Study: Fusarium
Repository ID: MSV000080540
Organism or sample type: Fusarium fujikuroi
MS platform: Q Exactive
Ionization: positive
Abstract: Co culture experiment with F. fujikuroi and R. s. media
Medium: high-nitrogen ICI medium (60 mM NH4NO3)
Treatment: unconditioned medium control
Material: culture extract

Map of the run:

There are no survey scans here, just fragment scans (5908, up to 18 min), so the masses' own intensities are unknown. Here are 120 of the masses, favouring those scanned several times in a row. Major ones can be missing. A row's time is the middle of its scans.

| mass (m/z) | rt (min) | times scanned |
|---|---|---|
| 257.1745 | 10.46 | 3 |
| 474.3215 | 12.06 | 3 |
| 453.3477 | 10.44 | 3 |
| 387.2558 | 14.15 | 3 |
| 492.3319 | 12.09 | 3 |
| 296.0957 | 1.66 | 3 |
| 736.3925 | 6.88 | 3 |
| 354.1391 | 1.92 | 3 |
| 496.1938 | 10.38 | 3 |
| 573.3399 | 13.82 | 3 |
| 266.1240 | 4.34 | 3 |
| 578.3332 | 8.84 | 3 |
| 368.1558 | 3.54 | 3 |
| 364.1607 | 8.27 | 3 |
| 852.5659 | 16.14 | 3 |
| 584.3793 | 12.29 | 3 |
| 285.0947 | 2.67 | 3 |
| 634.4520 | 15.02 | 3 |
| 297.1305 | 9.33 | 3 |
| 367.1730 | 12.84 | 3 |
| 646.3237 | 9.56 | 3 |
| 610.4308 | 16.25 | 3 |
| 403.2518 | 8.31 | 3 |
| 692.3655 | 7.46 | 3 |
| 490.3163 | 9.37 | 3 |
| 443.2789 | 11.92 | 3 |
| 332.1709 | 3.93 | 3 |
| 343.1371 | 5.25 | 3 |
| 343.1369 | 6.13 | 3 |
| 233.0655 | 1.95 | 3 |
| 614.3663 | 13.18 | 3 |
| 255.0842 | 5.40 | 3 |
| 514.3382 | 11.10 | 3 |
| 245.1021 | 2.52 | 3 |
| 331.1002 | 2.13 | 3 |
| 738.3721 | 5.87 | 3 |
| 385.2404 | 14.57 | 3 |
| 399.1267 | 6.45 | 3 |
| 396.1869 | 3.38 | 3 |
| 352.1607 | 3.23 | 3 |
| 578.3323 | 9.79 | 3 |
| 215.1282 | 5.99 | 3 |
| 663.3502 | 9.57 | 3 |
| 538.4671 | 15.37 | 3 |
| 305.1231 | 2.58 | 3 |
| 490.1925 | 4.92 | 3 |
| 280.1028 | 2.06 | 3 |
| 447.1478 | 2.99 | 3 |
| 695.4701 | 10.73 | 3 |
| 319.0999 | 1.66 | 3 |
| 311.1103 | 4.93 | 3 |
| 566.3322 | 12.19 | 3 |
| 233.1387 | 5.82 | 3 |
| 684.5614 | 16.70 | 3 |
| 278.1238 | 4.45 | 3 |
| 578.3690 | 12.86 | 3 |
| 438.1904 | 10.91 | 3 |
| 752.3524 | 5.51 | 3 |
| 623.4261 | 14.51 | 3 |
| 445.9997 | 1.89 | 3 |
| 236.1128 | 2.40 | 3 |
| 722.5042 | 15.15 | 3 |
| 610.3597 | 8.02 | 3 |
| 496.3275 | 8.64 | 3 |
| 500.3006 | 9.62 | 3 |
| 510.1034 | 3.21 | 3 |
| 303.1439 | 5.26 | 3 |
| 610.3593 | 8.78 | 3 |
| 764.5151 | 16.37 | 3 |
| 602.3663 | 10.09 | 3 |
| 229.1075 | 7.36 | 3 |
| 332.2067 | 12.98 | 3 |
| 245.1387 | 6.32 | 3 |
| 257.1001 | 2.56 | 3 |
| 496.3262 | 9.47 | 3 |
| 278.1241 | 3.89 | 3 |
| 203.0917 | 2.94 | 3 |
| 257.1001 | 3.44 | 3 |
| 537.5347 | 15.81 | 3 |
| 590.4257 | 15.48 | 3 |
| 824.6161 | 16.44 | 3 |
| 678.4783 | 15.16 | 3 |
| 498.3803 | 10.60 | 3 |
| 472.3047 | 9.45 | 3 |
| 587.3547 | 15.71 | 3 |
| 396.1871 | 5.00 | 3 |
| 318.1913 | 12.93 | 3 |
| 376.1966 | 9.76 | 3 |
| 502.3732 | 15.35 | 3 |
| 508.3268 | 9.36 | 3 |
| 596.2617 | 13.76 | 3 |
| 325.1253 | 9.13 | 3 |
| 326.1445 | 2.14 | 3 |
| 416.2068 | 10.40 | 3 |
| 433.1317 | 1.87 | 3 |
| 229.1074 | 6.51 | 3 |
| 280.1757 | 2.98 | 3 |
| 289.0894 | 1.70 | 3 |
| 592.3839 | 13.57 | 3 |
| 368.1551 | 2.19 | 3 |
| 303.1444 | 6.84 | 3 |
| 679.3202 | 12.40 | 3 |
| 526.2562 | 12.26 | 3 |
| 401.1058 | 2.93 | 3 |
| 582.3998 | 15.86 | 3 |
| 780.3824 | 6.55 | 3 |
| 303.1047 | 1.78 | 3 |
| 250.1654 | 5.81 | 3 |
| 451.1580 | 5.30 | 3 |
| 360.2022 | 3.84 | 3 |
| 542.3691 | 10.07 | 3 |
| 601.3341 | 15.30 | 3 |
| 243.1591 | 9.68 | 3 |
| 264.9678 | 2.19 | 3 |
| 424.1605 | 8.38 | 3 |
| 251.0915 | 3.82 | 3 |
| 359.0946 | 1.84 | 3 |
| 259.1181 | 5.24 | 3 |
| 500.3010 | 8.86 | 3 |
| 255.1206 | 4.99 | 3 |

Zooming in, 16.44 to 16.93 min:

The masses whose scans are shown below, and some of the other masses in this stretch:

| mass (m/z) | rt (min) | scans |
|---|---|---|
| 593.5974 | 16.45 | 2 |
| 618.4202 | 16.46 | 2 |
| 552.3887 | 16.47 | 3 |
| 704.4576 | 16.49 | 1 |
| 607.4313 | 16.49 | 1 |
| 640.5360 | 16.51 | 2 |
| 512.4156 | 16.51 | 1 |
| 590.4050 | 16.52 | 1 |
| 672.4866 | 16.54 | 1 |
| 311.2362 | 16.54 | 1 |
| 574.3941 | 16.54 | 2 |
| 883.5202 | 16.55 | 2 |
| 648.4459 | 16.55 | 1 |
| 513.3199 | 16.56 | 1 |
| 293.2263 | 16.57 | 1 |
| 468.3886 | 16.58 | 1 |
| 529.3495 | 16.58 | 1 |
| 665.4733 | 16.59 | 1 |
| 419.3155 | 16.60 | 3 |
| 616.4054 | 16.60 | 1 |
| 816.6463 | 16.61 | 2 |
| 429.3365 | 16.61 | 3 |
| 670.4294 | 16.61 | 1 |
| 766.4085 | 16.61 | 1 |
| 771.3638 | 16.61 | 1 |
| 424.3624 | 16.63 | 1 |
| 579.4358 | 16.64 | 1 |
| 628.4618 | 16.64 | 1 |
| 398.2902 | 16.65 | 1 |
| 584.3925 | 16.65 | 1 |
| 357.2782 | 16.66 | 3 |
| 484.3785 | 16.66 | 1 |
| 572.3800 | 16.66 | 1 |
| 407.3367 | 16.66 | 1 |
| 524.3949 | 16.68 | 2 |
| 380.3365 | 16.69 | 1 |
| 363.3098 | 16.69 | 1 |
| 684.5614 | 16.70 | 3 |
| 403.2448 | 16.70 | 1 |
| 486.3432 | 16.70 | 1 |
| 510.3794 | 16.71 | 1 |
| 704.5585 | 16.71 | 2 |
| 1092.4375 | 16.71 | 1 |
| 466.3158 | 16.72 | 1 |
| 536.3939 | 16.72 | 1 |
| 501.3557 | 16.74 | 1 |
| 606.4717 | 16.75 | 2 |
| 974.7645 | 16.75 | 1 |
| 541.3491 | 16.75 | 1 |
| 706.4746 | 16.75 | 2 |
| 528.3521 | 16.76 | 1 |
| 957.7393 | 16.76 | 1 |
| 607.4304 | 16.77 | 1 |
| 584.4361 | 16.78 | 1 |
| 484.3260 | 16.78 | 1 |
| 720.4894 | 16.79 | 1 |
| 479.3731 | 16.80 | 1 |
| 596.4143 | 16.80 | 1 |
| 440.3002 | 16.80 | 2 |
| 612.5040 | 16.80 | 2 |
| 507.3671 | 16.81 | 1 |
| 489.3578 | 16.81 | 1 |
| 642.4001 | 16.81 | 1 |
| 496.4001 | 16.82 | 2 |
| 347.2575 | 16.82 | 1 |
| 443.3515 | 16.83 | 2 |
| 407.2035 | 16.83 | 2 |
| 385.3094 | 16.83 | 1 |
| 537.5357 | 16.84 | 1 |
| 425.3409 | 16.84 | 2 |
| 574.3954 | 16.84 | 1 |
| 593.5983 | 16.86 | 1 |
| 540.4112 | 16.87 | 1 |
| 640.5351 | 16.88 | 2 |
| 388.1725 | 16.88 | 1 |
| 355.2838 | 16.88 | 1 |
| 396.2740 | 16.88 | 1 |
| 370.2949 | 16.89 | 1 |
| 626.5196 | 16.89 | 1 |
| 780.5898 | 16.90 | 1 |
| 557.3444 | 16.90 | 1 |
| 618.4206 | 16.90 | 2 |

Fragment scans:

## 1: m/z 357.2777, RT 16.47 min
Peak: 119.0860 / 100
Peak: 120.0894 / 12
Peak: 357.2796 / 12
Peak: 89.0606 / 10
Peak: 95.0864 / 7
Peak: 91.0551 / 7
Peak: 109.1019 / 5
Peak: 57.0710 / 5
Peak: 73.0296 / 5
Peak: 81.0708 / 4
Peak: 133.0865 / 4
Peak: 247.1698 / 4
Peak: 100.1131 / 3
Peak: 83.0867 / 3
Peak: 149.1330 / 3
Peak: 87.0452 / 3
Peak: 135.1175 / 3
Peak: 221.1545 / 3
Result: Best ion formula, uncertain: C24H37O2+. Estimated probability 0.85.

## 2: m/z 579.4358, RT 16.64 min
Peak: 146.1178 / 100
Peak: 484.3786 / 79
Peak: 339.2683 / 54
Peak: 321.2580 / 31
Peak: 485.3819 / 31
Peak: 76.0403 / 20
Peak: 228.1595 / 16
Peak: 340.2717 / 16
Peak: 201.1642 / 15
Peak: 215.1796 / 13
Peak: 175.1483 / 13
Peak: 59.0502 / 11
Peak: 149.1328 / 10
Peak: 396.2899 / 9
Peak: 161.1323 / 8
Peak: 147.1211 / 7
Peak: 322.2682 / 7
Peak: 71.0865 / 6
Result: Likely formula C33H55NO6 ([M+NH4]+, ion C33H59N2O6+). Estimated probability 0.92.

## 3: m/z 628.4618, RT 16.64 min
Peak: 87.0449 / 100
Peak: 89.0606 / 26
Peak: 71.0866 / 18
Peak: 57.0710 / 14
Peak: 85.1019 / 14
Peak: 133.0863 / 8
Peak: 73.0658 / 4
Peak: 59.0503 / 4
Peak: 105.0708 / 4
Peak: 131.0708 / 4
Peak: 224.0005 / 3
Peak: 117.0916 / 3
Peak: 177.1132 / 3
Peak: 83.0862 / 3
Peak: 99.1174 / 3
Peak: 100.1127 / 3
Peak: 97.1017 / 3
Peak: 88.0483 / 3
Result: Likely formula C31H62O11 ([M+NH4]+, ion C31H66NO11+). Estimated probability 0.96.

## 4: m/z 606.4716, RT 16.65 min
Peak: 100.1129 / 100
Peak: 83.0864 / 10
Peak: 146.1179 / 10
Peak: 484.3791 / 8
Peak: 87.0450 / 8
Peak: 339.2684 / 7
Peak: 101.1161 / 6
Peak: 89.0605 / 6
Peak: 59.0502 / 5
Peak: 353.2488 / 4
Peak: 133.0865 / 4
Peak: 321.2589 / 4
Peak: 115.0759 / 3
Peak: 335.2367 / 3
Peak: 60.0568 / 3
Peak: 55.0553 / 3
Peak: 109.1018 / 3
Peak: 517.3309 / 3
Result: Small ions: 100.1129 C6H14N+, 89.0605 C4H9O2+, 87.0450 C4H7O2+, 83.0864 C6H11+. No formula scored well. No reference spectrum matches.

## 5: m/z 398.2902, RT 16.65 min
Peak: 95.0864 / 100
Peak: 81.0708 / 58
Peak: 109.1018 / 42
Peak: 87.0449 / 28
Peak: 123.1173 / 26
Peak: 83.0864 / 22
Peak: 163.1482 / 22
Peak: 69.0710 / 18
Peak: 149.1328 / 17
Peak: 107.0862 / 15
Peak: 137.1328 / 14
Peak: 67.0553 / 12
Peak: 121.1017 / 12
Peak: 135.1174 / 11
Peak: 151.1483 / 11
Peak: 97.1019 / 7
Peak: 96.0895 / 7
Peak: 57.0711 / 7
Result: Likely formula C22H36O5 ([M+NH4]+, ion C22H40NO5+). Estimated probability 0.94.

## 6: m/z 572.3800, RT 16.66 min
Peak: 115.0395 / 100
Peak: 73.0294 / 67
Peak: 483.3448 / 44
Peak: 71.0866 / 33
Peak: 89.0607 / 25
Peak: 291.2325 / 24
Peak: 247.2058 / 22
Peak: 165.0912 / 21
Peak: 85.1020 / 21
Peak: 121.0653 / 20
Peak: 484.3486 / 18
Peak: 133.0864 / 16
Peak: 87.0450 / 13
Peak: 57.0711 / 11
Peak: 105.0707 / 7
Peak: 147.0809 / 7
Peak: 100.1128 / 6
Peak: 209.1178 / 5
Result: Likely formula C30H50O9 ([M+NH4]+, ion C30H54NO9+). Estimated probability 0.91.

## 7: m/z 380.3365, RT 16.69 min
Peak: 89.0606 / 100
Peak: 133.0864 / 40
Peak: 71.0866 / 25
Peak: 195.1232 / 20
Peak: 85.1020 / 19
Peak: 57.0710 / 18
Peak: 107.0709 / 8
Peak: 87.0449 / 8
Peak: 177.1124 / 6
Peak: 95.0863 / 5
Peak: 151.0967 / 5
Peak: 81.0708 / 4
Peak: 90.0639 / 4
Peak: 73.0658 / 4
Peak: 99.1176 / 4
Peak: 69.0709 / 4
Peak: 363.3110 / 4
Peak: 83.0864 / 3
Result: [M+NH4]+ of C20H42O5; probably 3,6,9,12-Tetraoxatetracosan-1-ol, CCCCCCCCCCCCOCCOCCOCCOCCO or a near isomer. Estimated probability 0.79.

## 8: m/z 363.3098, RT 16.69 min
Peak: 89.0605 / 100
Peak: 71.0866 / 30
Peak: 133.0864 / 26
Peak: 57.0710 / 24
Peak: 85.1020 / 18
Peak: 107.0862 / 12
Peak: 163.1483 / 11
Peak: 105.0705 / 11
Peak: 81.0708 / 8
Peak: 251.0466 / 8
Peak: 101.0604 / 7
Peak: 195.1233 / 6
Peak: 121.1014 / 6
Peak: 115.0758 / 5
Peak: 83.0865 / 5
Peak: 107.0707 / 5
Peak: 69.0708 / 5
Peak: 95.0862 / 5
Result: Appears at about the same time as scan 7, and the two masses fit one molecule, C20H42O5, as [M+NH4]+ there and [M+H]+ here. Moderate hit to 3,6,9,12-Tetraoxatetracosan-1-ol, CCCCCCCCCCCCOCCOCCOCCOCCO; C20H42O5 as [M+H]+. The formula is firmer than the structure. Chain, branch and double-bond positions are not determined.

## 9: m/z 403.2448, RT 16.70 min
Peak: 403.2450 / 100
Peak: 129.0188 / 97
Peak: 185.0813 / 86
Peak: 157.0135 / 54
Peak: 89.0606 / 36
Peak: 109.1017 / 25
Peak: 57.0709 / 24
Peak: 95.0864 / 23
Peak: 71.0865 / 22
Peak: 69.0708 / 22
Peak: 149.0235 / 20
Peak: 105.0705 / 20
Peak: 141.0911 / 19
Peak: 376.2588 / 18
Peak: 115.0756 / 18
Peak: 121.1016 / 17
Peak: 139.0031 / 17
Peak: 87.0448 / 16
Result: Comes out with scan 5, and together they fit one molecule, C22H36O5, as [M+NH4]+ there and [M+Na]+ here. The ion is then C22H36NaO5+.

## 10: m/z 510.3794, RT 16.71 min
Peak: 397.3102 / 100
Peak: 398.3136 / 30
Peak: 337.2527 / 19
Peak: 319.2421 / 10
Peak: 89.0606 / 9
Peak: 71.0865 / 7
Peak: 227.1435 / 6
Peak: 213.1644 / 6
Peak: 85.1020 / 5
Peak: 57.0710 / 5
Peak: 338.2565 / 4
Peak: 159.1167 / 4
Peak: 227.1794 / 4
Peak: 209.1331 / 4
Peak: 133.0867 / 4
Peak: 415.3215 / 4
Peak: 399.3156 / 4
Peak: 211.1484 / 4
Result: Likely formula C29H48O6 ([M+NH4]+, ion C29H52NO6+). Estimated probability 0.99.

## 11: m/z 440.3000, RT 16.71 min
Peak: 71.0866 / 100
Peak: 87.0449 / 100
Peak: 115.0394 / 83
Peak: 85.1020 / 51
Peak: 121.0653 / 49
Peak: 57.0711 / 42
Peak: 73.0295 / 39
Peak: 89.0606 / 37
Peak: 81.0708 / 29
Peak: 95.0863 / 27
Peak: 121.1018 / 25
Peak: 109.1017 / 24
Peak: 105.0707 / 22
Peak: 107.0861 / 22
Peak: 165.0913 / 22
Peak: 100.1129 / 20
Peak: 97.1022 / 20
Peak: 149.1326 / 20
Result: Ion formula C24H42NO6+; adduct and structure open. Estimated probability 1.00.

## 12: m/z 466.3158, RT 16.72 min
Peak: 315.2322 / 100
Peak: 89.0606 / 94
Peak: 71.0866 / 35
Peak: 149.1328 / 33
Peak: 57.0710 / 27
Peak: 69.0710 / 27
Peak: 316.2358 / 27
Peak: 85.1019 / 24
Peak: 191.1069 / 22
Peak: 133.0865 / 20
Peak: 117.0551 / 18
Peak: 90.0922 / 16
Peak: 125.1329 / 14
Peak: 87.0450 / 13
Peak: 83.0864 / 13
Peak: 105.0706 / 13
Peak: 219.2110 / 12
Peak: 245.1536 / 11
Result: Best ion formula, uncertain: C26H44NO6+. Estimated probability 0.85.

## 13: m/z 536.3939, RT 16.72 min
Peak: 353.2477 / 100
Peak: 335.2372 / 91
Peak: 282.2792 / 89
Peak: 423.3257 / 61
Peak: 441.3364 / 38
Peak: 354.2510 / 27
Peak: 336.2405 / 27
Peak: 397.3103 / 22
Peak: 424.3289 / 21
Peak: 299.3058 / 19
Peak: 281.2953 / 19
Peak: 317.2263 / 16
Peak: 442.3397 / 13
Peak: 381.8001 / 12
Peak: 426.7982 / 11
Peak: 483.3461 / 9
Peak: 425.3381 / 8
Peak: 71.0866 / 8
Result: Ion formula C31H54NO6+; adduct and structure open. Some main peaks are unassigned, so the spectrum may be mixed.

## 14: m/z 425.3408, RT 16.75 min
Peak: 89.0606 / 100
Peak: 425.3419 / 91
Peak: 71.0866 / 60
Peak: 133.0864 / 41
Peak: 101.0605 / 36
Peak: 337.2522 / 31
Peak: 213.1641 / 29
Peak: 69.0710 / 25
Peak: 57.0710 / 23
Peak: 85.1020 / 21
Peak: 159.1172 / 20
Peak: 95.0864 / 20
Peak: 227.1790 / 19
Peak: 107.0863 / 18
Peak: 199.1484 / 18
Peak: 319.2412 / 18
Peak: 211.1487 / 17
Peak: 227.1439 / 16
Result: Ion formula C29H45O2+; adduct and structure open. This ion alone may not settle the call. Estimated probability 0.95.

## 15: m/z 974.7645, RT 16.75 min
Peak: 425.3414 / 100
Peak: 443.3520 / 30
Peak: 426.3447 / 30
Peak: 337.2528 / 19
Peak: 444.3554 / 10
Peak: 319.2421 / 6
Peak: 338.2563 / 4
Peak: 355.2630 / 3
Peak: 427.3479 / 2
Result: [2M+NH4]+ of C29H50O5; a weak lead is CCCCCOC(=O)CCC(C)C1CCC2C3C(O)CC4CC(O)CCC4(C)C3CC(O)C12C or something close to it. This ion alone may not settle the call. Estimated probability 0.69.

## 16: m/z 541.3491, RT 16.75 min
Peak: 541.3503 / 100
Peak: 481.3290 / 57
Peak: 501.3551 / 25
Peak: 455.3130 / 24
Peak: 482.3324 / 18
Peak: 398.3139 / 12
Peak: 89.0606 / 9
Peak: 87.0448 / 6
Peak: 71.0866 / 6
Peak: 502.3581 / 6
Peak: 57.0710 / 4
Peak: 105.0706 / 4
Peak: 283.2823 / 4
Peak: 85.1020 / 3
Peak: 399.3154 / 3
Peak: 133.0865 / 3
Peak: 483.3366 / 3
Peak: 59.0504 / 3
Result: Losses from the precursor: C2H4O2 to 481.3290. Likely formula C31H50O6 ([M+Na]+, ion C31H50NaO6+). Estimated probability 0.84.

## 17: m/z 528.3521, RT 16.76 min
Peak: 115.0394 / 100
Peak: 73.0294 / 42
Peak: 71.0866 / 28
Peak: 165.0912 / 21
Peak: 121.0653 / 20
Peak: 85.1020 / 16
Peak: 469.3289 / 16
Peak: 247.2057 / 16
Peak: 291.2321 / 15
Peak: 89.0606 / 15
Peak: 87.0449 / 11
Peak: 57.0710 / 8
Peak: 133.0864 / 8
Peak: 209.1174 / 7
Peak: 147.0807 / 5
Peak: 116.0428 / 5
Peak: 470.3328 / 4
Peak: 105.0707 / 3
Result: Likely formula C28H46O8 ([M+NH4]+, ion C28H50NO8+). Estimated probability 0.94.

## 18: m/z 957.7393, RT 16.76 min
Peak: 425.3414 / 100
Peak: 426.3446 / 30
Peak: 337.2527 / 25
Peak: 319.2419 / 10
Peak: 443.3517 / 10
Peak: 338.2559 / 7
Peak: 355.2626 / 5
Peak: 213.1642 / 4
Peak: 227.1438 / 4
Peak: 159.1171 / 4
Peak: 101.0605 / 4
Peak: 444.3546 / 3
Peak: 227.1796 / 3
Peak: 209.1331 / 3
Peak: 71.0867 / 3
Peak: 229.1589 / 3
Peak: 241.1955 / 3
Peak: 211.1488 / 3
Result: Elutes with scan 15, and the two masses fit one molecule, C29H50O5, as [2M+NH4]+ there and [2M+H]+ here. The ion is then C58H101O10+.

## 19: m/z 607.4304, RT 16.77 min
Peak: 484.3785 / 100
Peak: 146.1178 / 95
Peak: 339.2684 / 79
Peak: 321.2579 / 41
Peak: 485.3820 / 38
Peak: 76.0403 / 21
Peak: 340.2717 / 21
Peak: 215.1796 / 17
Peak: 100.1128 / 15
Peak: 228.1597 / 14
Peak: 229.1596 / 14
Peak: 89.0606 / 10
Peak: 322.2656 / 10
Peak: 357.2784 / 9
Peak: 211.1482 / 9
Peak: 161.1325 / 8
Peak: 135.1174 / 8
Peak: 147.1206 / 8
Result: Likely formula C34H55NO7 ([M+NH4]+, ion C34H59N2O7+). Estimated probability 0.81. Likely class: Steroids and steroid derivatives.

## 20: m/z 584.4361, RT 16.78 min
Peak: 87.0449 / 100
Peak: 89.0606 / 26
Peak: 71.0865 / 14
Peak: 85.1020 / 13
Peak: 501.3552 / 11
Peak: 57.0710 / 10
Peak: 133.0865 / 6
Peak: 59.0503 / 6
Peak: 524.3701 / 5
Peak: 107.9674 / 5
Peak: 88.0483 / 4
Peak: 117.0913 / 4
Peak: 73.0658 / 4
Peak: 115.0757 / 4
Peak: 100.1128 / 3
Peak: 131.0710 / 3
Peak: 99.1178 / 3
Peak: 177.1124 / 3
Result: Likely formula C29H58O10 ([M+NH4]+, ion C29H62NO10+). Estimated probability 0.97.
Structure candidates for C29H58O10 [M+NH4]+, most likely first: 0.09 CCCCCCCCCCCOCCOCCOCCOCCOCCOCCOCCOCCC(=O)OC (in silico) | 0.06 CCCCCCCCCCCOCCOCCOCCOCCOCCOCCOCCOCCOC(C)=O (in silico) | 0.85 other

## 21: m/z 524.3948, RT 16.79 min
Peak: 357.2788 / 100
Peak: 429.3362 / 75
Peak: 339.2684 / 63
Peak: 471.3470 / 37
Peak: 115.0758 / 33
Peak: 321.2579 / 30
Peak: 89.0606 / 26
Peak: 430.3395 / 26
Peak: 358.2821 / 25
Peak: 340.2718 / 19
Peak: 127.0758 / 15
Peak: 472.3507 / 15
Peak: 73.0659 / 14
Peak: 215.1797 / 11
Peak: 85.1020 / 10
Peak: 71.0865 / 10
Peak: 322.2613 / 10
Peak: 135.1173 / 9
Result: Likely formula C30H50O6 ([M+NH4]+, ion C30H54NO6+).

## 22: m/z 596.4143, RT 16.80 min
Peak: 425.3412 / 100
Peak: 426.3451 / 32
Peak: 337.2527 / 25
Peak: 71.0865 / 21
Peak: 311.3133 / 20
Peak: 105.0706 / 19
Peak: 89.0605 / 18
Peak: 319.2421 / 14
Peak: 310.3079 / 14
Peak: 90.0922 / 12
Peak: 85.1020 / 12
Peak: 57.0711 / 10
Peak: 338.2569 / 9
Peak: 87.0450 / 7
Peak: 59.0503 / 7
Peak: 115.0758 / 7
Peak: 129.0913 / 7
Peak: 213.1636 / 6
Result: Small ions: 105.0706 C8H9+, 90.0922 C4H12NO+, 89.0605 C4H9O2+, 85.1020 C6H13+, 71.0865 C5H11+. Possible markers: 89.0605 (polyethylene glycol unit). No formula scored well. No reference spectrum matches.

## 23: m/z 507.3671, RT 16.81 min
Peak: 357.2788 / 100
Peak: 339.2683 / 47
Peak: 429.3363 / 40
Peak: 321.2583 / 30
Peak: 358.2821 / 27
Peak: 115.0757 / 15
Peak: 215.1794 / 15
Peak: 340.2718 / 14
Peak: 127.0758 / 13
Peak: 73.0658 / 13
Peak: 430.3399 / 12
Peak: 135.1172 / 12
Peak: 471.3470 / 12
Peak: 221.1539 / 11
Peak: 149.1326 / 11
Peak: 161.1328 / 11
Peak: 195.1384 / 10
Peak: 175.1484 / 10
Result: Likely formula C30H50O6 ([M+H]+, ion C30H51O6+). Estimated probability 0.92. Likely class: Steroids and steroid derivatives.

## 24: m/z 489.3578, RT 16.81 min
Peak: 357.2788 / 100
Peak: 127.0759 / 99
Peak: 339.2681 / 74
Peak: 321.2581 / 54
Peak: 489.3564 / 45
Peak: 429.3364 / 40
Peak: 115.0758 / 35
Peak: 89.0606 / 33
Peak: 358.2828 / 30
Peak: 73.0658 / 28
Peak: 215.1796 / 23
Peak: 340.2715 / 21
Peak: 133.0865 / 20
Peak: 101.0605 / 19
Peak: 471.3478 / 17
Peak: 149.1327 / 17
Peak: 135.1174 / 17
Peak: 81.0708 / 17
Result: Appears at about the same time as scan 23, and the two masses fit one molecule, C30H50O6, as [M+H]+ there and [M+H-H2O]+ here. That would make the ion C30H49O5+.

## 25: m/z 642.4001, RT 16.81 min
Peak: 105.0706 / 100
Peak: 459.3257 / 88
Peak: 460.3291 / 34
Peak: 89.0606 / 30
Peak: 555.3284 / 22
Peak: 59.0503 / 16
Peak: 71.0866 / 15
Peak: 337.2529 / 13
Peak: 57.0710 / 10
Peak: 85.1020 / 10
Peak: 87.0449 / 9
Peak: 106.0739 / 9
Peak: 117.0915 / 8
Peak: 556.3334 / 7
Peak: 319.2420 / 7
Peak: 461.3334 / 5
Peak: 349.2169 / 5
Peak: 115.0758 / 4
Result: Small ions: 105.0706 C8H9+, 89.0606 C4H9O2+, 71.0866 C5H11+, 59.0503 C3H7O+, 57.0710 C4H9+. Possible markers: 89.0606 (polyethylene glycol unit). No formula scored well. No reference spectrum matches.

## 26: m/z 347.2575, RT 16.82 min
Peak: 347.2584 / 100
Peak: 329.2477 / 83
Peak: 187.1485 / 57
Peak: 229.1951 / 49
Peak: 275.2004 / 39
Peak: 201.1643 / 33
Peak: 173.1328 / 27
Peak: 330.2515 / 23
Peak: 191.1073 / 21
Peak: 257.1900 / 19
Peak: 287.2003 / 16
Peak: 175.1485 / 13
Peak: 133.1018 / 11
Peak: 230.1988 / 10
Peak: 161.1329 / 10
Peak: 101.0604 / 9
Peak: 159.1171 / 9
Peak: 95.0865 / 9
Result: Ion formula C22H35O3+; adduct and structure open. Estimated probability 1.00.

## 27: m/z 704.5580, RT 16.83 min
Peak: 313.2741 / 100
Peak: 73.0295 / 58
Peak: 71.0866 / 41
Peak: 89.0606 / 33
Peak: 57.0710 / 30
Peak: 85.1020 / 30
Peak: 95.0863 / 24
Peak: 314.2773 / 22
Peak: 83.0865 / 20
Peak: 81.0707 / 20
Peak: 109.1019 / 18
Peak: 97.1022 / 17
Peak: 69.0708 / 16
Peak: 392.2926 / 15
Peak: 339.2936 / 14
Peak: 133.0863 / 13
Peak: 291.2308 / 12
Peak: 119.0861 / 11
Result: Likely the lipid PE O-34:1 (C39H78NO7P, [M+H]+). Estimated probability 0.89.

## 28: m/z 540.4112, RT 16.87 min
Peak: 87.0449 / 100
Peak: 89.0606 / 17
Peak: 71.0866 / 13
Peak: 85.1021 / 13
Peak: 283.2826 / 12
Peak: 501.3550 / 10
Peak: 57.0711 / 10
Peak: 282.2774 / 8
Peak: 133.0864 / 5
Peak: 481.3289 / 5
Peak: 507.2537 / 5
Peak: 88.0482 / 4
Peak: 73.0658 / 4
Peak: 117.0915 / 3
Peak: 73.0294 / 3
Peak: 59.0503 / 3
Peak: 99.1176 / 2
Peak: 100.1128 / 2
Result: Likely formula C27H54O9 ([M+NH4]+, ion C27H58NO9+). Estimated probability 0.89.

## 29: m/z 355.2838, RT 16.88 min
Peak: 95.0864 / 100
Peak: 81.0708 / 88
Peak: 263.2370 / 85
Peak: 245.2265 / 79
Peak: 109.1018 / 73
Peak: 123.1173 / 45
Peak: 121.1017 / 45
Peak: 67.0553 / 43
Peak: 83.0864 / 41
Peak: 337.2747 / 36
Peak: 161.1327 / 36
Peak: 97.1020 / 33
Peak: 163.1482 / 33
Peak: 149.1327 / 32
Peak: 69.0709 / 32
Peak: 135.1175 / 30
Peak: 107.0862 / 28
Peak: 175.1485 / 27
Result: Losses from the precursor: H2O to 337.2747. Likely formula C21H38O4 ([M+H]+, ion C21H39O4+). Estimated probability 0.96.

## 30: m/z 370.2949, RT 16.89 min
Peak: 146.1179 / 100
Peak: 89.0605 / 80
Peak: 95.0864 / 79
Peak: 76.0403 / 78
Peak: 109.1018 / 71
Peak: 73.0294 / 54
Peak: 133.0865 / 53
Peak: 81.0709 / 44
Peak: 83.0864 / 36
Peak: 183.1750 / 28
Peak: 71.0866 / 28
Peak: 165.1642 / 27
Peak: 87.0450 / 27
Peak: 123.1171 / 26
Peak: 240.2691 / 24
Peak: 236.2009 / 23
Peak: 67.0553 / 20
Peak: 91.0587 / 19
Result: Ion formula C21H40NO4+; adduct and structure open. Estimated probability 0.99.

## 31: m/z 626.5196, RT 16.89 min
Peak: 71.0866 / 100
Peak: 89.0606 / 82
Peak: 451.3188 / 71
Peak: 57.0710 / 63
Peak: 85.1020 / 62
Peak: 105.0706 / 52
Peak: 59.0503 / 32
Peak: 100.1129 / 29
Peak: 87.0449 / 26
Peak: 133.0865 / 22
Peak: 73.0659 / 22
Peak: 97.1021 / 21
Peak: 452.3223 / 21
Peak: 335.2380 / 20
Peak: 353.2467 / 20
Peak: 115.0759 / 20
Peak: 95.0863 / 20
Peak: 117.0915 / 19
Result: Ion formula C33H72NO9+; adduct and structure open. Estimated probability 0.96.

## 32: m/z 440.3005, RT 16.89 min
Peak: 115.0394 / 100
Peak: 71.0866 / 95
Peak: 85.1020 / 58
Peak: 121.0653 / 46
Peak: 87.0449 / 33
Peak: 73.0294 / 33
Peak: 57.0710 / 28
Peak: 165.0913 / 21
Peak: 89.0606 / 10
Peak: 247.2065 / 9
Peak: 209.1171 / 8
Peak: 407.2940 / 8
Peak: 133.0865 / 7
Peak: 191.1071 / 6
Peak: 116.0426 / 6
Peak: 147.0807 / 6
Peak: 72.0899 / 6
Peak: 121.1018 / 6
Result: Likely formula C24H38O6 ([M+NH4]+, ion C24H42NO6+). Estimated probability 0.90.

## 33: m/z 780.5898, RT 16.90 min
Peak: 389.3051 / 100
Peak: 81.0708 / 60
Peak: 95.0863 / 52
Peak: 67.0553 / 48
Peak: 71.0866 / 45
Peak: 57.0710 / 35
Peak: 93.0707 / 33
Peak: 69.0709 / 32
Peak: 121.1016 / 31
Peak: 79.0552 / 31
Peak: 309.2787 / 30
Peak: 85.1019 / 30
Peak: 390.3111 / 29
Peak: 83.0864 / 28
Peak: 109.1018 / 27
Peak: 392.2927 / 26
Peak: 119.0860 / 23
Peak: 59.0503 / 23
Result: Ion formula C45H83NO7P+; adduct and structure open. Estimated probability 0.96.

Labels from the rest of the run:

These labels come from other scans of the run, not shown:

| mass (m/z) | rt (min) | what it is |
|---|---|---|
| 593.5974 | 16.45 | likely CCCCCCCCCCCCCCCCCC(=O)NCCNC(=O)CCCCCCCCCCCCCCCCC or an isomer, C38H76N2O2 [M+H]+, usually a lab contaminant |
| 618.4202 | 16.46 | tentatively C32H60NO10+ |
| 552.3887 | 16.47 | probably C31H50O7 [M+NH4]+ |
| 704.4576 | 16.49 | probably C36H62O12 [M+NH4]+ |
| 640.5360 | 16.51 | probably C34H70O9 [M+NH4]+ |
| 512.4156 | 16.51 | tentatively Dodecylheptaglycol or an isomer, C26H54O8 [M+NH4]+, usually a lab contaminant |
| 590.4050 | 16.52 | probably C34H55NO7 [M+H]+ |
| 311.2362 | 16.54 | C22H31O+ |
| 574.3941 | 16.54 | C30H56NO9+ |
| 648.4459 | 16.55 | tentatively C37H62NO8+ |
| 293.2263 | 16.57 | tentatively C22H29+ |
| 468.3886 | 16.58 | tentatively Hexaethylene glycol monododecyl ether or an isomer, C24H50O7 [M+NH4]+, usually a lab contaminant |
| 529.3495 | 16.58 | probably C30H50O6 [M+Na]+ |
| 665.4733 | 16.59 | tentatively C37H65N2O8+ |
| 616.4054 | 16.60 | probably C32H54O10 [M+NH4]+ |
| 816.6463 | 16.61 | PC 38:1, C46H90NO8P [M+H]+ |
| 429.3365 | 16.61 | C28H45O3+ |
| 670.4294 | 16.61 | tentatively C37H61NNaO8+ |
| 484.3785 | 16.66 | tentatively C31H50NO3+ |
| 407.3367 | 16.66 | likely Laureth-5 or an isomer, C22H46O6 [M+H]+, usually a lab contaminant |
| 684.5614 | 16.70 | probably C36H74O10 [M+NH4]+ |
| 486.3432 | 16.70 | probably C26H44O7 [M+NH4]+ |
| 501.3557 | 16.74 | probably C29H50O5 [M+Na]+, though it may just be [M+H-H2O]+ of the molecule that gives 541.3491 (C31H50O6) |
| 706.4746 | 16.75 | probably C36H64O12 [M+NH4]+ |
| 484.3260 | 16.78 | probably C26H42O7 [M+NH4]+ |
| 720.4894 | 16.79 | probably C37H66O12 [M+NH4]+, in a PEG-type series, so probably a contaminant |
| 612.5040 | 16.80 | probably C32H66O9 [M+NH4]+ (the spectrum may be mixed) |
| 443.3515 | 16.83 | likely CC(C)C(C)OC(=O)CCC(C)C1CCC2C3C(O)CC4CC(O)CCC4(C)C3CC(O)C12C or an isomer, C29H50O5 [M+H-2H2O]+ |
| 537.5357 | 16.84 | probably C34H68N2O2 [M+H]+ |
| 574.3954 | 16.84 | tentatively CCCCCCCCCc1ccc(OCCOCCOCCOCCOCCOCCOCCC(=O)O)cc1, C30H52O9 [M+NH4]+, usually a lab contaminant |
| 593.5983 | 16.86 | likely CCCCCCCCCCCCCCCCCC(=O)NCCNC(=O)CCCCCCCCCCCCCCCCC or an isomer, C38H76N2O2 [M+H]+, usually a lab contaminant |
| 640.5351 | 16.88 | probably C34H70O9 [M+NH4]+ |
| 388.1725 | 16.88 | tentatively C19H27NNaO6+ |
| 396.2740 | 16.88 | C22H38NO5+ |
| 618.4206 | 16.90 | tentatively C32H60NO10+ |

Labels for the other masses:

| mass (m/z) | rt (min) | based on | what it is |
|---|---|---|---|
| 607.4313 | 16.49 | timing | probably [M+NH4]+ of the molecule that gives 590.4050 (C34H55NO7) |
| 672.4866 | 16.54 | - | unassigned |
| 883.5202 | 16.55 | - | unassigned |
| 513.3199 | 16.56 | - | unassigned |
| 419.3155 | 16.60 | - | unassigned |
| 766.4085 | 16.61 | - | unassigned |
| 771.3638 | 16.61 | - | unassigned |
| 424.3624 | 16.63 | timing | probably [M+NH4]+ of the molecule that gives 407.3367 (likely Laureth-5 or an isomer), usually a lab contaminant |
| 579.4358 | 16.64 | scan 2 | probably C33H55NO6 [M+NH4]+ |
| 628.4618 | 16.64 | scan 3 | probably C31H62O11 [M+NH4]+ |
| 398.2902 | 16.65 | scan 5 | probably C22H36O5 [M+NH4]+ |
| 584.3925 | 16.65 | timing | probably [M+Na]+ of the molecule that gives 579.4358 (C33H55NO6) |
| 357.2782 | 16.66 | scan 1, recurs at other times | tentatively C24H37O2+ (perhaps background, or a peak's tail) |
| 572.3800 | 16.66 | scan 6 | probably C30H50O9 [M+NH4]+ |
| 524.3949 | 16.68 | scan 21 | probably C30H50O6 [M+NH4]+ |
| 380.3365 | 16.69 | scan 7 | likely 3,6,9,12-Tetraoxatetracosan-1-ol or an isomer, C20H42O5 [M+NH4]+, usually a lab contaminant |
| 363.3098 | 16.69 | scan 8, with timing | probably [M+H]+ of the molecule that gives 380.3365 (likely 3,6,9,12-Tetraoxatetracosan-1-ol or an isomer), usually a lab contaminant |
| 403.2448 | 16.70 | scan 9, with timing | probably [M+Na]+ of the molecule that gives 398.2902 (C22H36O5) |
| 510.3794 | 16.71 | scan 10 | probably C29H48O6 [M+NH4]+ |
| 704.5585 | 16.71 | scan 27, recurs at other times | likely PE O-34:1, C39H78NO7P [M+H]+ (perhaps background, or a peak's tail) |
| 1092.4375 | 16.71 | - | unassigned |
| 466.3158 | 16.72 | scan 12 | tentatively C26H44NO6+ |
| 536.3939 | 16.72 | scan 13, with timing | probably [M+NH4]+ of the molecule that gives 541.3491 (C31H50O6) |
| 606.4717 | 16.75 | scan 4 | unassigned |
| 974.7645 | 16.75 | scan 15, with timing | tentatively CCCCCOC(=O)CCC(C)C1CCC2C3C(O)CC4CC(O)CCC4(C)C3CC(O)C12C or an isomer, C29H50O5 [2M+NH4]+, though it may just be [2M+NH4]+ of the molecule that gives 443.3515 (C29H50O5) |
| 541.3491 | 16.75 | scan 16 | probably C31H50O6 [M+Na]+ |
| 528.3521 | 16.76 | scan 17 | probably C28H46O8 [M+NH4]+ |
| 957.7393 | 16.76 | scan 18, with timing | probably [2M+H]+ of the molecule that gives 443.3515 (C29H50O5) |
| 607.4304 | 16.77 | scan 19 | probably C34H55NO7 [M+NH4]+ |
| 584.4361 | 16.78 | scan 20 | probably C29H58O10 [M+NH4]+ |
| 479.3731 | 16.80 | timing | probably [M+H]+ of the molecule that gives 443.3515 (C29H50O5) |
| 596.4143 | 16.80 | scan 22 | unassigned |
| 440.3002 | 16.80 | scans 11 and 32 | probably C24H38O6 [M+NH4]+ |
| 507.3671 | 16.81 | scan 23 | probably C30H50O6 [M+H]+ |
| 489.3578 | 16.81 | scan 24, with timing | probably [M+H-H2O]+ of the molecule that gives 507.3671 (C30H50O6) |
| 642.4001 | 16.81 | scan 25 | unassigned |
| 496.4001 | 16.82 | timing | probably [M+NH4]+ of the molecule that gives 443.3515 (C29H50O5) |
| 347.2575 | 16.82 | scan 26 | C22H35O3+ |
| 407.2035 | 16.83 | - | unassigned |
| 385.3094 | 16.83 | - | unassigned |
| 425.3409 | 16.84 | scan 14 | probably C29H45O2+ |
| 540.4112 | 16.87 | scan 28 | probably C27H54O9 [M+NH4]+ |
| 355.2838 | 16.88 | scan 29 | probably C21H38O4 [M+H]+ |
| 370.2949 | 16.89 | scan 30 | C21H40NO4+ |
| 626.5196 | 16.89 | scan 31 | C33H72NO9+ |
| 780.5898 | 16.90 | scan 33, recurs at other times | C45H83NO7P+ (perhaps background, or a peak's tail) |
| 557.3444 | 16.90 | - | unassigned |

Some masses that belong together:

- At 16.52 min, 2 masses probably come from one molecule, C34H55NO7: 590.4050 [M+H]+ and 607.4313 [M+NH4]+.
- At 16.64 min, 2 masses probably come from one molecule, C33H55NO6: 579.4358 [M+NH4]+ and 584.3925 [M+Na]+.
- At 16.65 min, 2 masses probably come from one molecule, C22H36O5: 398.2902 [M+NH4]+ and 403.2448 [M+Na]+.
- At 16.66 min, 2 masses probably come from one molecule, likely Laureth-5 or an isomer (C22H46O6), usually a lab contaminant: 407.3367 [M+H]+ and 424.3624 [M+NH4]+.
- At 16.69 min, 2 masses probably come from one molecule, likely 3,6,9,12-Tetraoxatetracosan-1-ol or an isomer (C20H42O5), usually a lab contaminant: 380.3365 [M+NH4]+ and 363.3098 [M+H]+.
- At 16.75 min, 2 masses probably come from one molecule, C31H50O6: 541.3491 [M+Na]+ and 536.3939 [M+NH4]+.
- At 16.81 min, 2 masses probably come from one molecule, C30H50O6: 507.3671 [M+H]+ and 489.3578 [M+H-H2O]+.
- At 16.83 min, 4 masses probably come from one molecule, likely CC(C)C(C)OC(=O)CCC(C)C1CCC2C3C(O)CC4CC(O)CCC4(C)C3CC(O)C12C or an isomer (C29H50O5): 443.3515 [M+H-2H2O]+, 479.3731 [M+H]+, 496.4001 [M+NH4]+ and 957.7393 [2M+H]+.